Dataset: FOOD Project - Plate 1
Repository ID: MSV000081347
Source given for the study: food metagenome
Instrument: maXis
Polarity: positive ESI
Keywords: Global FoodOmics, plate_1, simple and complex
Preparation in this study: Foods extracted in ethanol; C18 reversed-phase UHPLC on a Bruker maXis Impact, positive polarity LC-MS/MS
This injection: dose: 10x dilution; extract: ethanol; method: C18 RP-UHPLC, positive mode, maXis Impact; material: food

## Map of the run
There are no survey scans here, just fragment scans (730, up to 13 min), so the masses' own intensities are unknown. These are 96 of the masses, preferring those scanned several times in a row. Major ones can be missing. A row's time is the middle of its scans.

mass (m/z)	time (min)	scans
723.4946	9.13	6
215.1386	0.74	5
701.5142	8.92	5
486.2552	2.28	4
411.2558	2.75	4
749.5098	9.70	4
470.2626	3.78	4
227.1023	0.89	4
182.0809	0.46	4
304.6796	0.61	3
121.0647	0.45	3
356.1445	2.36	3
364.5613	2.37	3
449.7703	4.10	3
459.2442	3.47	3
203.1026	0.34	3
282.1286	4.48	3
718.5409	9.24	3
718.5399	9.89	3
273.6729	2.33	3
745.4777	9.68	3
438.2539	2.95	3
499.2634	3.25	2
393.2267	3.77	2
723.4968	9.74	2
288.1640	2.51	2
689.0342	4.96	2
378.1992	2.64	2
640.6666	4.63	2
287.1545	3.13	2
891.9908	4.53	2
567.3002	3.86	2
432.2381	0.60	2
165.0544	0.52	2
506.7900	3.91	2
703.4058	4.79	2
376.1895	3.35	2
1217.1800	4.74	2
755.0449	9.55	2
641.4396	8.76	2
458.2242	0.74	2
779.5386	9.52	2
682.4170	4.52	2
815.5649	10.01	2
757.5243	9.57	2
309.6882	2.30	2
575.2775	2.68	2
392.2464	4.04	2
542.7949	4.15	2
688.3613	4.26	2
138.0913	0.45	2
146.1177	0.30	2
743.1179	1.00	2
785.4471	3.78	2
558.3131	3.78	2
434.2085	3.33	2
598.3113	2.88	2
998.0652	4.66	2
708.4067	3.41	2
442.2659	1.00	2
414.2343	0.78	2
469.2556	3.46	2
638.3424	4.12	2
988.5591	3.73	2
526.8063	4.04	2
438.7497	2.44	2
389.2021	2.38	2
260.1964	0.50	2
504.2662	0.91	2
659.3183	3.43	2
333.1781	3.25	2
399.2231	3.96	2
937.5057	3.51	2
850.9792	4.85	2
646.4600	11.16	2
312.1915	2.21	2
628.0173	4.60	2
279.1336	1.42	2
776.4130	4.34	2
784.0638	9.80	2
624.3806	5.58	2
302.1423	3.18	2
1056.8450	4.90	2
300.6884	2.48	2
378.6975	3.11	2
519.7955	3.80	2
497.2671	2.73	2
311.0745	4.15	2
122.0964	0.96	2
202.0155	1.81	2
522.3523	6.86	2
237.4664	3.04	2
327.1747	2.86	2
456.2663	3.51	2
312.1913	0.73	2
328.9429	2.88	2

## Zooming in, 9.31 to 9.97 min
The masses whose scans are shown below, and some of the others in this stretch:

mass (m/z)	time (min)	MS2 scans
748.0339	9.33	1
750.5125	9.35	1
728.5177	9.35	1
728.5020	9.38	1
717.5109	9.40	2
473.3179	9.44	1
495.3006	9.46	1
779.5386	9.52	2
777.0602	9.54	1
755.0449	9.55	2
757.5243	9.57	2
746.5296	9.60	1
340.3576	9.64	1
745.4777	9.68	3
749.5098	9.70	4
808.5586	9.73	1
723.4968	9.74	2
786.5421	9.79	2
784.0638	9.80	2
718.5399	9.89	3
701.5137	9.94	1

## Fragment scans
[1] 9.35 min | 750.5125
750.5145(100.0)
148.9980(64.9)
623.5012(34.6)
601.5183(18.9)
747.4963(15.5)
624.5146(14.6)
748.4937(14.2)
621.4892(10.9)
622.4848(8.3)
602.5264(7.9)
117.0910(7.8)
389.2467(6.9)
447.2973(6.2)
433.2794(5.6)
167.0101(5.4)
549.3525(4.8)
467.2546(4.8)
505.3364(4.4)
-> Tentatively CCCCCC=CCC=CCC=CCCCCCCC(=O)OC(COC(=O)CCCCCCCCCCCCCCC)COP(=O)(O)OCC or a related isomer (C41H75O8P, [M+Na]+). What was isolated is the M+1 isotope of that ion. (p = 0.52)

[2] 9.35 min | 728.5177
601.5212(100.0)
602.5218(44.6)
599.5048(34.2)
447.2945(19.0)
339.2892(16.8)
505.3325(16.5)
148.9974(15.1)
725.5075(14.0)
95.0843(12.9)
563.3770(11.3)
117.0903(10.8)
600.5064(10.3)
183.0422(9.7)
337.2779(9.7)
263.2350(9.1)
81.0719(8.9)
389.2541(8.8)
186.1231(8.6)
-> Ion formula probably C38H76NNaO8P+. A better scan would help confirm this. (p = 0.73).
Peak assignments: 339.2892: C21H39O3+; 263.2350: C16H32NaO+; 148.9974: C2H7NaO4P+; 117.0903: C6H13O2+

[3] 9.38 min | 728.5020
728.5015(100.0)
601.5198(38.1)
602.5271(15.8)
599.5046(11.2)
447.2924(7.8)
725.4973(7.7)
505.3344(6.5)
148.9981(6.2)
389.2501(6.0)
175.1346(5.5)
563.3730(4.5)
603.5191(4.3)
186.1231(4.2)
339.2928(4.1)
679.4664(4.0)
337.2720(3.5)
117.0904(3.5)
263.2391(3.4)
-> No annotation.

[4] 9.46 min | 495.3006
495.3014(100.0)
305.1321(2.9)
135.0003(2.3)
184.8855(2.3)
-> Ion formula probably C33H39N2O2+. A better scan would help confirm this.

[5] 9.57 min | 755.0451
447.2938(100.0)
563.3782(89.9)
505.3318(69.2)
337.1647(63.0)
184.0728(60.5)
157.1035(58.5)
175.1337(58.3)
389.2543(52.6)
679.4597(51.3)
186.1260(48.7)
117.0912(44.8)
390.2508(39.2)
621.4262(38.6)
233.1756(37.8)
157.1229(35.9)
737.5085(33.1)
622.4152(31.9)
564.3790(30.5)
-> Low-mass fragments fit 157.1229 C9H17O2+, 117.0912 C6H13O2+.

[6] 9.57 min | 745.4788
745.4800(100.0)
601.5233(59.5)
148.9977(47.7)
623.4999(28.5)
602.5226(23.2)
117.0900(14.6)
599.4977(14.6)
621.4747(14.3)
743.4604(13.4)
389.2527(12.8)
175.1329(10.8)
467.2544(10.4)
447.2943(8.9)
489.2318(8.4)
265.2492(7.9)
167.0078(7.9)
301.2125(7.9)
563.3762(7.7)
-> Likely formula C41H71O8P ([M+Na]+, ion C41H71NaO8P+). A better scan would help confirm this. (p = 0.78).
Peak assignments: 745.4800: C41H71NaO8P+ precursor; 623.4999: C39H68NaO4+; 301.2125: C18H30NaO2+; 265.2492: C16H34NaO+; 175.1329: C9H19O3+; 167.0078: C2H9NaO5P+; 148.9977: C2H7NaO4P+; 117.0900: C6H13O2+

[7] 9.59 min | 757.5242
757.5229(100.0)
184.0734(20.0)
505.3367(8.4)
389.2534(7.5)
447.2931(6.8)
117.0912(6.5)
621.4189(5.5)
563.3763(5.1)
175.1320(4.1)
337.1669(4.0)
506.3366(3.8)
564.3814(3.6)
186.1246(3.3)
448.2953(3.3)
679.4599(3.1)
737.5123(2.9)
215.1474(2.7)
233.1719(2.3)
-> Low-mass fragments fit 117.0912 C6H13O2+.

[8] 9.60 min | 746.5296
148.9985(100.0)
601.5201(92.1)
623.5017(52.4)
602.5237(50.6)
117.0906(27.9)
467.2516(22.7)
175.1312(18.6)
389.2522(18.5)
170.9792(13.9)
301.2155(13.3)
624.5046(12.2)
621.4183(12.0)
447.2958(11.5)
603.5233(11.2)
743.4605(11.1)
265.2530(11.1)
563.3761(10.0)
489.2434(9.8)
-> No confident match or formula.

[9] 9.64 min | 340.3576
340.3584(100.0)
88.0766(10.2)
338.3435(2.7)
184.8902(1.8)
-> Ion formula C22H46NO+; adduct and structure open. A better scan would help confirm this. (p = 0.97).
Candidates for C22H45NO [M+H]+, with the chance of each: Docosanamide, CCCCCCCCCCCCCCCCCCCCCC(N)=O 0.16; 4-octadecylmorpholine, CCCCCCCCCCCCCCCCCCN1CCOCC1 0.05; 4-(16-methylheptadecyl)morpholine, CC(C)CCCCCCCCCCCCCCCN1CCOCC1 0.04; none of these 0.75
Peak assignments: 340.3584: C22H46NO+ precursor; 88.0766: C4H10NO+

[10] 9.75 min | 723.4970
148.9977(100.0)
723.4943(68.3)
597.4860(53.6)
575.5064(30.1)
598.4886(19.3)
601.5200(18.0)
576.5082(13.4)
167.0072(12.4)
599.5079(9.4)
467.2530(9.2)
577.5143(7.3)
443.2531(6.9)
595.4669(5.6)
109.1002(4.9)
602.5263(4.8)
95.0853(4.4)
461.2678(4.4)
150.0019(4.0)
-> Appears at about the same time as scan 6, and together they fit one molecule, C41H71O8P, as [M+Na]+ there and [M+H]+ here. Going by this scan only: Tentatively CCCCCC=CCC=CCCCCCCCC(=O)OCC(COP(=O)(O)OCC)OC(=O)CCCCCCCCCCCCCCC or a related isomer (C39H73O8P, [M+Na]+). (p = 0.53).
Peak assignments: 723.4943: C39H73NaO8P+ precursor; 577.5143: C35H70NaO4+; 467.2530: C23H41NaO6P+; 461.2678: C23H42O7P+; 443.2531: C21H41NaO6P+; 167.0072: C2H9NaO5P+; 148.9977: C2H7NaO4P+; 109.1002: C8H13+; 95.0853: C7H11+

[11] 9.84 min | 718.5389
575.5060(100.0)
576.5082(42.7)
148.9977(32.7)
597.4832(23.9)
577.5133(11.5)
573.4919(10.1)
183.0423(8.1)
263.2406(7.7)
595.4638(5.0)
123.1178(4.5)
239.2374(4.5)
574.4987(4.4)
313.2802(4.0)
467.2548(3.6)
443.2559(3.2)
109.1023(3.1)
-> Ion formula C39H77NO8P+; adduct and structure open. (p = 0.93).
Peak assignments: 597.4832: C32H70O7P+; 239.2374: C16H31O+; 183.0423: C5H12O5P+

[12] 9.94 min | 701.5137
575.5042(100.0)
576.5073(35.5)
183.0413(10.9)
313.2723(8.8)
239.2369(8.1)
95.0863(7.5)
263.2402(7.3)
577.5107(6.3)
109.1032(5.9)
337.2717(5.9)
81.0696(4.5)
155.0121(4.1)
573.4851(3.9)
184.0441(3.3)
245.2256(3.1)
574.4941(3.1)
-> Likely formula C39H73O8P ([M+H]+, ion C39H74O8P+). (p = 0.99). Class: Glycerophospholipids.
Peak assignments: 575.5042: C37H67O4+; 313.2723: C19H37O3+; 239.2369: C16H31O+; 183.0413: C5H12O5P+; 95.0863: C7H11+; 81.0696: C6H9+

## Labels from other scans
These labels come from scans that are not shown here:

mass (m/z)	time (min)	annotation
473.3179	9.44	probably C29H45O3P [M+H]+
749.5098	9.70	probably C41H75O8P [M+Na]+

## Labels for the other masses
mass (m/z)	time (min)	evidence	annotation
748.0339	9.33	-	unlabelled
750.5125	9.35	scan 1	perhaps an isotope peak of C41H75NaO8P+
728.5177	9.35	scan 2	tentatively C38H76NNaO8P+
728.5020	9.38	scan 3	unlabelled
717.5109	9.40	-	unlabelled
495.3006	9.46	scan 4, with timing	tentatively C33H39N2O2+, though it may just be [M+Na]+ of the molecule that gives 473.3179 (C29H45O3P)
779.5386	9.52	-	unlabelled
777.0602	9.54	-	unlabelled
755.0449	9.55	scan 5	unlabelled
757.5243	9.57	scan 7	unlabelled
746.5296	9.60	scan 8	unlabelled
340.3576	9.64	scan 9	probably C22H46NO+
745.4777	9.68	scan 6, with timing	probably C41H71O8P [M+Na]+, though it may just be [M+2Na-H]+ of the molecule that gives 723.4968 (C39H73O8P)
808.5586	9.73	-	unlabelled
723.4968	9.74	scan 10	tentatively CCCCCC=CCC=CCCCCCCCC(=O)OCC(COP(=O)(O)OCC)OC(=O)CCCCCCCCCCCCCCC or an isomer, C39H73O8P [M+Na]+
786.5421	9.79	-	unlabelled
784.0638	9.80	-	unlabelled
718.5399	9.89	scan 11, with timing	probably [M+NH4]+ of the molecule that gives 701.5137 (C39H73O8P)
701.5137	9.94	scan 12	probably C39H73O8P [M+H]+

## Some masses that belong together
- At 9.94 min, 2 masses probably come from one molecule, C39H73O8P: 701.5137 [M+H]+ and 718.5399 [M+NH4]+.